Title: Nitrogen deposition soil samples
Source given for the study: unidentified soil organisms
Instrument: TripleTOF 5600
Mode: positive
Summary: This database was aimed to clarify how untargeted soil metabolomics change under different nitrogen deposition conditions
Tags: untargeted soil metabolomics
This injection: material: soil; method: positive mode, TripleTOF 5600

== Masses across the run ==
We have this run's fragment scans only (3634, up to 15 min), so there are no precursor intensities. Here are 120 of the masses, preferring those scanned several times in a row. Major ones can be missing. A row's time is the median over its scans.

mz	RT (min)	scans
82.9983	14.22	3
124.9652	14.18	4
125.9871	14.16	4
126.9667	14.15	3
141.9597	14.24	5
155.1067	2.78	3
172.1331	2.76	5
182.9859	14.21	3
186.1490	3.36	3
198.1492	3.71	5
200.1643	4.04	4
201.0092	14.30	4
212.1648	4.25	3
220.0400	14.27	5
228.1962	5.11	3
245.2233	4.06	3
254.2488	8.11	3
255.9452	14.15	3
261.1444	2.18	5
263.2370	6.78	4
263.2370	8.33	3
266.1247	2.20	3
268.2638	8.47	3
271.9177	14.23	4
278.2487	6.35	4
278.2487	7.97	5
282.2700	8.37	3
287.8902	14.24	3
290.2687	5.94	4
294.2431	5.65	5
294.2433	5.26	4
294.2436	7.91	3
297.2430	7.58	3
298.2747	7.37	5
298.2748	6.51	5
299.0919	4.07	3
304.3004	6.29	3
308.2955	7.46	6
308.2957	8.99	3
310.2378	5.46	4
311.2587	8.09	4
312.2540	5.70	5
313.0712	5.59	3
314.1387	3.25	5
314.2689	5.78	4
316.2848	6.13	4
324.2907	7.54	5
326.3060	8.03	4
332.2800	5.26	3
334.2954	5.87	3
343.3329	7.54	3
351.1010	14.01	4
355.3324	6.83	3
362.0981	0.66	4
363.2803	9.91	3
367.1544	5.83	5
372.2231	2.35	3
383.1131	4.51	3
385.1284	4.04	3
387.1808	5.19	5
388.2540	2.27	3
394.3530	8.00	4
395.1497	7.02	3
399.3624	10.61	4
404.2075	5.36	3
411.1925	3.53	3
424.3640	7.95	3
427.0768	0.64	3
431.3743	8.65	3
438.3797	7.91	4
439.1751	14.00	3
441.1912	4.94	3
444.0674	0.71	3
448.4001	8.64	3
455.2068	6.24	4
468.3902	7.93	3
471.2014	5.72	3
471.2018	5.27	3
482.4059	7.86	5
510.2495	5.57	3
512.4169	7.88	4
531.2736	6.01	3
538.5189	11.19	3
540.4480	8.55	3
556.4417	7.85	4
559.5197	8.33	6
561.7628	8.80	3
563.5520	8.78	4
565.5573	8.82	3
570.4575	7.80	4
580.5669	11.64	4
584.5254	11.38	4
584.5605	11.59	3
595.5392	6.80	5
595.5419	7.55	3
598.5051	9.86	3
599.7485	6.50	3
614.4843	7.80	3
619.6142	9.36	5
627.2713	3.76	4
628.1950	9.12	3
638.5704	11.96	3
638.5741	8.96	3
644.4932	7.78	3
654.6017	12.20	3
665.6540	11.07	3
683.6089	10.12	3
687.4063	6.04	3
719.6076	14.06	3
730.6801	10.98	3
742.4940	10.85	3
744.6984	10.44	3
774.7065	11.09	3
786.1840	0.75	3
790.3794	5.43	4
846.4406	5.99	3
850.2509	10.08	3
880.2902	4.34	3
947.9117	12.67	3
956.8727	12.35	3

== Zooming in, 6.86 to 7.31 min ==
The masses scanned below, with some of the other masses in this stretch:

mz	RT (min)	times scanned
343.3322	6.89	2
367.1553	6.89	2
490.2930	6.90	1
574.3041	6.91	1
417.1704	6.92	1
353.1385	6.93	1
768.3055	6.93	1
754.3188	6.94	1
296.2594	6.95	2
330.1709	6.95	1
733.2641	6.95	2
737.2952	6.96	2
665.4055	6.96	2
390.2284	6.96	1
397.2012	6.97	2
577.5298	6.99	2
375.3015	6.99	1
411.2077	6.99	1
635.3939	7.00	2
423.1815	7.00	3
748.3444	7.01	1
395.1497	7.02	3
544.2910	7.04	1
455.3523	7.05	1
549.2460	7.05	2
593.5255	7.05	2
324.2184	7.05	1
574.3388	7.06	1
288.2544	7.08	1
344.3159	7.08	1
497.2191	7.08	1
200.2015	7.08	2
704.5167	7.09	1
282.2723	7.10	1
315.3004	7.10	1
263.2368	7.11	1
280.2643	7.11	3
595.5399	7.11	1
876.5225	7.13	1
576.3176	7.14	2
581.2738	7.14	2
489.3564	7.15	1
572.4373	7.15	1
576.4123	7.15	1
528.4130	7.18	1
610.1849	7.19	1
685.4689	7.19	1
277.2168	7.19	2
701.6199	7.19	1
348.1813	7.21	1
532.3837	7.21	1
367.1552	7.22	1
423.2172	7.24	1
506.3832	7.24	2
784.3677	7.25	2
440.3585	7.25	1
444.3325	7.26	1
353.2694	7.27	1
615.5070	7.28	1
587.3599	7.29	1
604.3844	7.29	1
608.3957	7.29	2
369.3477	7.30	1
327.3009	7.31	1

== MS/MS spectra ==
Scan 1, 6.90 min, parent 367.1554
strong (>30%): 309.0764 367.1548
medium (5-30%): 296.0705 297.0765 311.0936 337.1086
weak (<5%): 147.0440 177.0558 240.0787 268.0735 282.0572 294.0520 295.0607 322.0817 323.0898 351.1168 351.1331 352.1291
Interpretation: Ion C22H23O5+, likely [M+H]+ of C22H22O5; structure open.
Assigned peaks: 147.0440 C9H7O2+; 177.0558 C10H9O3+; 295.0607 C17H11O5+ (C5H12 lost); 297.0765 C17H13O5+ (C5H10 lost); 309.0764 C18H13O5+ (C4H10 lost); 311.0936 C18H15O5+ (C4H8 lost); 323.0898 C19H15O5+ (C3H8 lost); 337.1086 C20H17O5+ (C2H6 lost); 367.1548 C22H23O5+ (precursor)

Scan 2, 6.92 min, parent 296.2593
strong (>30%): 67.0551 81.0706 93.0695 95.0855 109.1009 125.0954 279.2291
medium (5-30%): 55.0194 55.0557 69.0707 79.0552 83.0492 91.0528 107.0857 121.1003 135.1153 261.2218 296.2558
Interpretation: The ion is C18H34NO2+.
Assigned peaks: 55.0194 C3H3O+; 55.0557 C4H7+; 67.0551 C5H7+; 69.0707 C5H9+; 79.0552 C6H7+; 81.0706 C6H9+; 83.0492 C5H7O+; 93.0695 C7H9+; 95.0855 C7H11+; 107.0857 C8H11+; 109.1009 C8H13+; 121.1003 C9H13+; 125.0954 C8H13O+; 261.2218 C18H29O+ (H2O + NH3 lost); 296.2558 C18H34NO2+ (precursor)

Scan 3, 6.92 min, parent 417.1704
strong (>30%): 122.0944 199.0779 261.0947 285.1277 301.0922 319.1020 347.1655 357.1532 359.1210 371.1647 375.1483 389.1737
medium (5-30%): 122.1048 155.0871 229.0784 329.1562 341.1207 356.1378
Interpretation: Precursor loses CO to 389.1737, CH2O2 to 371.1647, C5H8O4 to 285.1277.

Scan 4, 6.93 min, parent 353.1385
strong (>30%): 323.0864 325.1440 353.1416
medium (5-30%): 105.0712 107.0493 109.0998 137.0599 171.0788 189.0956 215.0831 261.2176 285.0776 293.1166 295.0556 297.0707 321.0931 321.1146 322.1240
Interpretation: Tentative composition C21H21O5+. Possibly formed in the source.
Assigned peaks: 105.0712 C8H9+; 107.0493 C7H7O+; 137.0599 C8H9O2+; 285.0776 C16H13O5+ (C5H8 lost); 293.1166 C19H17O3+ (C2H4O2 lost); 321.1146 C20H17O4+ (CH4O lost); 325.1440 C20H21O4+ (CO lost); 353.1416 C21H21O5+ (precursor)

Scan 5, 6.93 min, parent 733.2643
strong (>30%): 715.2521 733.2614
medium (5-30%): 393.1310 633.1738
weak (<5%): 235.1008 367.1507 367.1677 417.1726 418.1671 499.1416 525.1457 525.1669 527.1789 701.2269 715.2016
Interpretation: Precursor loses H2O to 715.2521. Formula candidates: C38H41N2O13+ 0.11.

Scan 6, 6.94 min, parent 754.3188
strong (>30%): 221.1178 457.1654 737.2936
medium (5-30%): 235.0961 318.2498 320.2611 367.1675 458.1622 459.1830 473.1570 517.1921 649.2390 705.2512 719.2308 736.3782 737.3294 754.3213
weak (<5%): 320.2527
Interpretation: Precursor loses NH3 to 737.2936. Formula candidates: C38H48N3O13+ 0.17.

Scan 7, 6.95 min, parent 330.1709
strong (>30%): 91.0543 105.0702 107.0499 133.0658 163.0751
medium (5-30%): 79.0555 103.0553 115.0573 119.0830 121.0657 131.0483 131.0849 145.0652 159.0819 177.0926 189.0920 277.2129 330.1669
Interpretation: C19H20O4, [M+NH4]+: 2,2`-{Methylenebis[(4,1-phenylene)oxymethylene]}bis(oxirane) or an isomer (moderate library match). c1cc(OCC2CO2)ccc1Cc1ccc(OCC2CO2)cc1.
Assigned peaks: 79.0555 C6H7+; 91.0543 C7H7+; 103.0553 C8H7+; 107.0499 C7H7O+; 121.0657 C8H9O+; 133.0658 C9H9O+; 145.0652 C10H9O+; 159.0819 C11H11O+; 163.0751 C10H11O2+; 189.0920 C12H13O2+; 330.1669 C19H24NO4+ (precursor)

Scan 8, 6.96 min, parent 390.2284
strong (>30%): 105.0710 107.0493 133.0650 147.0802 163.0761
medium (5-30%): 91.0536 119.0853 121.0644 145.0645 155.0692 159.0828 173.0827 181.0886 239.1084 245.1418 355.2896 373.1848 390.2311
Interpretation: The ion is C22H32NO5+.
Assigned peaks: 91.0536 C7H7+; 105.0710 C8H9+; 107.0493 C7H7O+; 119.0853 C9H11+; 121.0644 C8H9O+; 133.0650 C9H9O+; 145.0645 C10H9O+; 147.0802 C10H11O+; 155.0692 C8H11O3+; 163.0761 C10H11O2+; 173.0827 C8H13O4+; 390.2311 C22H32NO5+ (precursor)

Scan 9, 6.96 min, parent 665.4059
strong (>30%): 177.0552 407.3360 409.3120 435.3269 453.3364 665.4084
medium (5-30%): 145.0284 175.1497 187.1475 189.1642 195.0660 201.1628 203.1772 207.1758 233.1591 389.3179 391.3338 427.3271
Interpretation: Ion C40H57O8+, likely [M+H]+ of C40H56O8; structure open.
Assigned peaks: 145.0284 C9H5O2+; 175.1497 C13H19+; 177.0552 C10H9O3+; 187.1475 C14H19+; 189.1642 C14H21+; 195.0660 C10H11O4+; 201.1628 C15H21+; 207.1758 C14H23O+; 389.3179 C29H41+; 391.3338 C29H43+; 407.3360 C22H47O6+; 409.3120 C28H41O2+; 435.3269 C30H43O2+; 453.3364 C30H45O3+; 665.4084 C40H57O8+ (precursor)
Ranked candidates for C40H56O8 [M+H]+: 3-O-trans-Feruloyleuscaphic acid, COc1cc(C=CC(=O)OC2C(O)CC3(C)C(CCC4(C)C3CC=C3C5C(C(=O)O)(CCC(C)C5(C)O)CCC34C)C2(C)C)ccc1O: 0.08; COc1cc(C=CC(=O)OCC2(C)C(O)CCC3(C)C2CCC2(C)C3CC=C3C4C(C(=O)O)(CCC(C)C4(C)O)CCC32C)ccc1O: 0.04; other: 0.88

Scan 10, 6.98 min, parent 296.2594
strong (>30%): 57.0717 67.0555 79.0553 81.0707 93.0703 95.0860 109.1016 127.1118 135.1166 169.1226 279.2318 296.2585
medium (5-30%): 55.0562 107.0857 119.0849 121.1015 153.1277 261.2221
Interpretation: The ion is C18H34NO2+.
Assigned peaks: 67.0555 C5H7+; 79.0553 C6H7+; 81.0707 C6H9+; 93.0703 C7H9+; 95.0860 C7H11+; 107.0857 C8H11+; 109.1016 C8H13+; 119.0849 C9H11+; 121.1015 C9H13+; 127.1118 C8H15O+; 135.1166 C10H15+; 153.1277 C10H17O+; 169.1226 C10H17O2+; 261.2221 C18H29O+ (H2O + NH3 lost); 279.2318 C18H31O2+ (NH3 lost); 296.2585 C18H34NO2+ (precursor)

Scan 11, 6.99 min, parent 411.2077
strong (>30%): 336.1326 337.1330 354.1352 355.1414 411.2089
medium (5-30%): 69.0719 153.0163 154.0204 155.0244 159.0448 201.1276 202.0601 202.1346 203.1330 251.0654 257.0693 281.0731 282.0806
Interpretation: Tentative composition C25H29O5+. What was isolated is the M+2 isotope of that ion.

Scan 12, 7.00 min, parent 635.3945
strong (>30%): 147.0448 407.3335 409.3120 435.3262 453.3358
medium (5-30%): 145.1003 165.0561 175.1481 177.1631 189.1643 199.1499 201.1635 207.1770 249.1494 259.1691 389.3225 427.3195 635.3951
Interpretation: Ion C39H55O7+, likely [M+H]+ of C39H54O7; structure open.
Assigned peaks: 145.1003 C11H13+; 147.0448 C9H7O2+; 165.0561 C9H9O3+; 175.1481 C13H19+; 177.1631 C13H21+; 189.1643 C14H21+; 199.1499 C15H19+; 201.1635 C15H21+; 249.1494 C15H21O3+; 259.1691 C17H23O2+; 389.3225 C29H41+; 407.3335 C29H43O+; 409.3120 C28H41O2+; 427.3195 C28H43O3+; 435.3262 C30H43O2+; 453.3358 C30H45O3+; 635.3951 C39H55O7+ (precursor)

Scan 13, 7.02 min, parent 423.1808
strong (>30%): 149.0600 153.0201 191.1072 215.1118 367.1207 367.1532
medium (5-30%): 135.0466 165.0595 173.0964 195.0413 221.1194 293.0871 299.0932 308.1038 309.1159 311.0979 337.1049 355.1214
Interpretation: Tentative composition C25H27O6+.
Assigned peaks: 149.0600 C9H9O2+; 153.0201 C7H5O4+; 173.0964 C12H13O+; 191.1072 C12H15O2+; 221.1194 C13H17O3+; 299.0932 C17H15O5+; 337.1049 C20H17O5+ (C5H10O lost); 355.1214 C20H19O6+ (C5H8 lost); 367.1207 C21H19O6+ (C4H8 lost); 367.1532 C22H23O5+ (C3H4O lost)

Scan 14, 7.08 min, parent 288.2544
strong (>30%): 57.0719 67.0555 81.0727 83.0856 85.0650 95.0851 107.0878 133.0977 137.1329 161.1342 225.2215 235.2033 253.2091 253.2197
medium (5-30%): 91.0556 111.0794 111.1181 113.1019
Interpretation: The ion is C16H34NO3+.
Assigned peaks: 67.0555 C5H7+; 83.0856 C6H11+; 85.0650 C5H9O+; 91.0556 C7H7+; 95.0851 C7H11+; 111.0794 C7H11O+; 111.1181 C8H15+; 137.1329 C10H17+; 225.2215 C15H29O+ (CH5NO2 lost)

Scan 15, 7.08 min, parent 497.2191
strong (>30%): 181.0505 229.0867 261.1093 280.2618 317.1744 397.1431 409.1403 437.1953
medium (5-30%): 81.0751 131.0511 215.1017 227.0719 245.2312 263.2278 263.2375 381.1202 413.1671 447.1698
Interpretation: Precursor loses C2H4O2 to 437.1953.

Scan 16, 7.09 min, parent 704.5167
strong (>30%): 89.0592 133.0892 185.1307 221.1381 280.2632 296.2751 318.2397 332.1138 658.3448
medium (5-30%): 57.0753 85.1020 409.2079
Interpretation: Small ions: 89.0592 C4H9O2+, 85.1020 C6H13+. Possible markers: 89.0592 (polyethylene glycol unit).

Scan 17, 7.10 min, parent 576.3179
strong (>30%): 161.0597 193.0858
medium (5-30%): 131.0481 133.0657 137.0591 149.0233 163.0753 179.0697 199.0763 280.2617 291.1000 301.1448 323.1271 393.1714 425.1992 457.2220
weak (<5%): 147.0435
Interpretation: Ion C31H46NO9+, likely [M+NH4]+ of C31H42O9; structure open.
Assigned peaks: 131.0481 C9H7O+; 133.0657 C9H9O+; 137.0591 C8H9O2+; 147.0435 C9H7O2+; 149.0233 C8H5O3+; 161.0597 C10H9O2+; 163.0753 C10H11O2+; 179.0697 C10H11O3+; 193.0858 C11H13O3+; 199.0763 C13H11O2+; 280.2617 C18H34NO+; 291.1000 C19H15O3+; 301.1448 C18H21O4+; 457.2220 C26H33O7+
Ranked candidates for C31H42O9 [M+NH4]+: COc1cc(C(OC)C(COC(=O)CC(C)C)Oc2ccc(C=CCOC(=O)CC(C)C)cc2OC)ccc1O: 0.13; other: 0.87

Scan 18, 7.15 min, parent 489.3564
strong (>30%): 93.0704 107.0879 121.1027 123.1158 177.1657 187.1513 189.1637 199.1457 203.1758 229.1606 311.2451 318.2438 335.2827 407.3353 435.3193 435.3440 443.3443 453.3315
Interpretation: Tentative composition C30H49O5+.
Assigned peaks: 93.0704 C7H9+; 121.1027 C9H13+; 123.1158 C9H15+; 177.1657 C13H21+; 189.1637 C14H21+; 229.1606 C16H21O+; 335.2827 C18H39O5+; 407.3353 C29H43O+; 435.3440 C27H47O4+ (C3H2O lost)

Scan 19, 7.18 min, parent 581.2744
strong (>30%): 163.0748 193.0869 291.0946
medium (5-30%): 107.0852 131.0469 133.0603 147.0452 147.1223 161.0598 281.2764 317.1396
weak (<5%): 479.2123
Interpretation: Comes out with scan 17, and the two masses fit one molecule, C31H42O9, as [M+NH4]+ there and [M+Na]+ here. [M+Na]+ of C31H42O9; best candidate, uncertain: COc1cc(C(OC)C(COC(=O)CC(C)C)Oc2ccc(C=CCOC(=O)CC(C)C)cc2OC)ccc1O.
Assigned peaks: 107.0852 C8H11+; 131.0469 C7H8NaO+; 147.0452 C9H7O2+; 161.0598 C10H9O2+; 193.0869 C11H13O3+
Ranked candidates for C31H42O9 [M+Na]+: COc1cc(C(OC)C(COC(=O)CC(C)C)Oc2ccc(C=CCOC(=O)CC(C)C)cc2OC)ccc1O: 0.51; other: 0.49

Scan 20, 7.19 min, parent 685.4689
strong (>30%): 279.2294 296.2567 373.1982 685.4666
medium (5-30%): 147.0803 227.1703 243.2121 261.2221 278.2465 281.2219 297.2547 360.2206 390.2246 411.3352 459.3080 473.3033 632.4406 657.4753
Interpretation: Tentative composition C35H65N4O9+. A better scan would help confirm this.
Assigned peaks: 147.0803 C10H11O+; 243.2121 C18H27+; 261.2221 C18H29O+; 279.2294 C13H31N2O4+; 281.2219 C16H29N2O2+; 296.2567 C18H34NO2+; 297.2547 C17H33N2O2+; 390.2246 C17H32N3O7+; 411.3352 C22H43N4O3+; 459.3080 C23H43N2O7+
Ranked candidates for C35H61N3O9 [M+NH4]+: Enniatin I, CCC(C)C1OC(=O)C(C(C)C)N(C)C(=O)C(C(C)C)OC(=O)C(C(C)C)N(C)C(=O)C(C(C)CC)OC(=O)C(C(C)C)N(C)C1=O: 0.08; Enniatin A1, CCC(C)C1C(=O)OC(C(C)C)C(=O)N(C)C(C(C)CC)C(=O)OC(C(C)C)C(=O)N(C)C(C(C)C)C(=O)OC(C(C)C)C(=O)N1C: 0.06; other: 0.86

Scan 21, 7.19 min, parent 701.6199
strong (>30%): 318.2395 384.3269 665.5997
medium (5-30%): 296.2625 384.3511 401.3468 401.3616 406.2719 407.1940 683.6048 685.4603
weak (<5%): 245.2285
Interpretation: [M+H]+ of C44H80N2O4; a weak lead is CCCCCCC(O)CCCCCCCCCCC(=O)NCc1cccc(CNC(=O)CCCCCCCCCCC(O)CCCCCC)c1 or something close to it.
Assigned peaks: 245.2285 C18H29+; 384.3269 C26H42NO+; 401.3616 C24H49O4+; 665.5997 C44H77N2O2+ (2 H2O lost); 683.6048 C44H79N2O3+ (H2O lost)

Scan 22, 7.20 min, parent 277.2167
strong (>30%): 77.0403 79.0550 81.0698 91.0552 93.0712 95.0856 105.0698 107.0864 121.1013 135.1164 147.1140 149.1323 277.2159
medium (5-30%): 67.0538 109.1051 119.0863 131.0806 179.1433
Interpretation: The ion is C18H29O2+.
Assigned peaks: 67.0538 C5H7+; 77.0403 C6H5+; 79.0550 C6H7+; 81.0698 C6H9+; 91.0552 C7H7+; 93.0712 C7H9+; 95.0856 C7H11+; 105.0698 C8H9+; 107.0864 C8H11+; 119.0863 C9H11+; 121.1013 C9H13+; 135.1164 C10H15+; 149.1323 C11H17+; 179.1433 C12H19O+ (C6H10O lost); 277.2159 C18H29O2+ (precursor)

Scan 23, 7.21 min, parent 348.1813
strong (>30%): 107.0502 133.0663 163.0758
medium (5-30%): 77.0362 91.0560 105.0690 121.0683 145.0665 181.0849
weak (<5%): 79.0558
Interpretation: Ion C19H26NO5+, likely [M+NH4]+ of C19H22O5; structure open.
Assigned peaks: 79.0558 C6H7+; 105.0690 C8H9+; 107.0502 C7H7O+; 133.0663 C9H9O+; 145.0665 C10H9O+; 163.0758 C10H11O2+; 181.0849 C10H13O3+

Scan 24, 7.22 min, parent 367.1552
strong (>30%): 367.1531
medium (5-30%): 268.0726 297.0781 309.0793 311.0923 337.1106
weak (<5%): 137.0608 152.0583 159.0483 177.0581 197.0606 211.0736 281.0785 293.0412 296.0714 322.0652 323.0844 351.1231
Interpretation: Ion C22H23O5+, likely [M+H]+ of C22H22O5; structure open.
Assigned peaks: 137.0608 C8H9O2+; 197.0606 C13H9O2+; 297.0781 C17H13O5+ (C5H10 lost); 309.0793 C18H13O5+ (C4H10 lost); 311.0923 C18H15O5+ (C4H8 lost); 337.1106 C20H17O5+ (C2H6 lost); 351.1231 C21H19O5+ (CH4 lost); 367.1531 C22H23O5+ (precursor)

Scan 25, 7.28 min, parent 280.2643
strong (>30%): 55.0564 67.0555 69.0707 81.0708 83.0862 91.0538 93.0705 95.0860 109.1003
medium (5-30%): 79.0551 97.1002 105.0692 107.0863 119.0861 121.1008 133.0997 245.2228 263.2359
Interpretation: The ion is C18H34NO+. Class: Fatty Acyls.
Assigned peaks: 67.0555 C5H7+; 69.0707 C5H9+; 79.0551 C6H7+; 81.0708 C6H9+; 83.0862 C6H11+; 91.0538 C7H7+; 93.0705 C7H9+; 95.0860 C7H11+; 97.1002 C7H13+; 105.0692 C8H9+; 107.0863 C8H11+; 109.1003 C8H13+; 119.0861 C9H11+; 121.1008 C9H13+; 263.2359 C18H31O+ (NH3 lost)

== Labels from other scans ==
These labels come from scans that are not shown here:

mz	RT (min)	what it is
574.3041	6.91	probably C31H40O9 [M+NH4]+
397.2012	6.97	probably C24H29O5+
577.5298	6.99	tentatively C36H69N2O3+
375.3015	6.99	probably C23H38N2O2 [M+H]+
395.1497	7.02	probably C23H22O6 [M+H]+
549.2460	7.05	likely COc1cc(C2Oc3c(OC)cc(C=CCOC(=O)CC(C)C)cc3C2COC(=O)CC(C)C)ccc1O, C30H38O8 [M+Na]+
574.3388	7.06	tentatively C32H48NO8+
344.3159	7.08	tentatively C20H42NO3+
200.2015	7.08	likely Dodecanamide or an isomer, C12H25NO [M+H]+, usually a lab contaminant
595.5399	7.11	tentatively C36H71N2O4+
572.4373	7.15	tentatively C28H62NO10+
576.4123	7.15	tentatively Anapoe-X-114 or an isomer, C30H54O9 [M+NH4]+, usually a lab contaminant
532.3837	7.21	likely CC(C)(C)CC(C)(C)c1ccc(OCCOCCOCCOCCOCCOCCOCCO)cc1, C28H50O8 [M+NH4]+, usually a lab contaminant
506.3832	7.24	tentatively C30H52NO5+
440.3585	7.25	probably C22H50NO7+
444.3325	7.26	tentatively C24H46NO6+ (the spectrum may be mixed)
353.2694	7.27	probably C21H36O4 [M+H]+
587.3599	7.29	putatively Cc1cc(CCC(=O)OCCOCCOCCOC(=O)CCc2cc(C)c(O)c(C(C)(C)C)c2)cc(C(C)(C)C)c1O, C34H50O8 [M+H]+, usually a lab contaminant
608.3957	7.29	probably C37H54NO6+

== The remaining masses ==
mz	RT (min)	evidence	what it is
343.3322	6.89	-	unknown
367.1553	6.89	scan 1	probably C22H22O5 [M+H]+
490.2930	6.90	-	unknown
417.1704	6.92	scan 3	unknown
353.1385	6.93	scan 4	tentatively C21H21O5+
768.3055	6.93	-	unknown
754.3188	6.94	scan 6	unknown
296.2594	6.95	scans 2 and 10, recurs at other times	C18H34NO2+ (perhaps background, or a peak's tail)
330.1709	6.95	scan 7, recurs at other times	tentatively 2,2`-{Methylenebis[(4,1-phenylene)oxymethylene]}bis(oxirane) or an isomer, C19H20O4 [M+NH4]+, usually a lab contaminant (perhaps background, or a peak's tail)
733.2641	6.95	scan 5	unknown
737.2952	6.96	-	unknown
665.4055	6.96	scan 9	probably C40H56O8 [M+H]+
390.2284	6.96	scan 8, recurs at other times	C22H32NO5+ (perhaps background, or a peak's tail)
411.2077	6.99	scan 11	perhaps an isotope peak of C25H29O5+
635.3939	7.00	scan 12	probably C39H54O7 [M+H]+
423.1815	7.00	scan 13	tentatively C25H27O6+
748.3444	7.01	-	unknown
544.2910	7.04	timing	probably [M+NH4]+ of the molecule that gives 549.2460 (C30H38O8)
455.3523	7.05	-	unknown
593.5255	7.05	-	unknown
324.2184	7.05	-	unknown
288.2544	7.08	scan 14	C16H34NO3+
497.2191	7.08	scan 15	unknown
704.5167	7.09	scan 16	unknown
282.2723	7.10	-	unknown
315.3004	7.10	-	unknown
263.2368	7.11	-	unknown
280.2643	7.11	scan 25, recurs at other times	C18H34NO+ (perhaps background, or a peak's tail)
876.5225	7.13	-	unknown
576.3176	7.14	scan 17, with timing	probably [M+NH4]+ of the molecule that gives 581.2738 (C31H42O9)
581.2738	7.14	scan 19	tentatively COc1cc(C(OC)C(COC(=O)CC(C)C)Oc2ccc(C=CCOC(=O)CC(C)C)cc2OC)ccc1O, C31H42O9 [M+Na]+
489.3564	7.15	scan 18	tentatively C30H49O5+
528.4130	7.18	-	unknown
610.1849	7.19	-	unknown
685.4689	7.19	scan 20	tentatively C35H65N4O9+
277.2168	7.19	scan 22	C18H29O2+
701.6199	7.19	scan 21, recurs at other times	tentatively CCCCCCC(O)CCCCCCCCCCC(=O)NCc1cccc(CNC(=O)CCCCCCCCCCC(O)CCCCCC)c1 or an isomer, C44H80N2O4 [M+H]+, usually a lab contaminant (perhaps background, or a peak's tail)
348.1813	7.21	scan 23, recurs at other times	probably C19H22O5 [M+NH4]+ (perhaps background, or a peak's tail)
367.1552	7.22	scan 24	probably C22H22O5 [M+H]+
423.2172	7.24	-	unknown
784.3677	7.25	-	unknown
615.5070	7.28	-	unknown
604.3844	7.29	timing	probably [M+NH4]+ of the molecule that gives 587.3599 (C34H50O8), usually a lab contaminant
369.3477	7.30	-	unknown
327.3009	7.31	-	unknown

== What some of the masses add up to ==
- At 7.05 min, 2 masses probably come from one molecule, likely COc1cc(C2Oc3c(OC)cc(C=CCOC(=O)CC(C)C)cc3C2COC(=O)CC(C)C)ccc1O (C30H38O8): 549.2460 [M+Na]+ and 544.2910 [M+NH4]+.
- At 7.14 min, 2 masses probably come from one molecule, tentatively COc1cc(C(OC)C(COC(=O)CC(C)C)Oc2ccc(C=CCOC(=O)CC(C)C)cc2OC)ccc1O (C31H42O9): 581.2738 [M+Na]+ and 576.3176 [M+NH4]+.
- At 7.29 min, 2 masses probably come from one molecule, putatively Cc1cc(CCC(=O)OCCOCCOCCOC(=O)CCc2cc(C)c(O)c(C(C)(C)C)c2)cc(C(C)(C)C)c1O (C34H50O8), usually a lab contaminant: 587.3599 [M+H]+ and 604.3844 [M+NH4]+.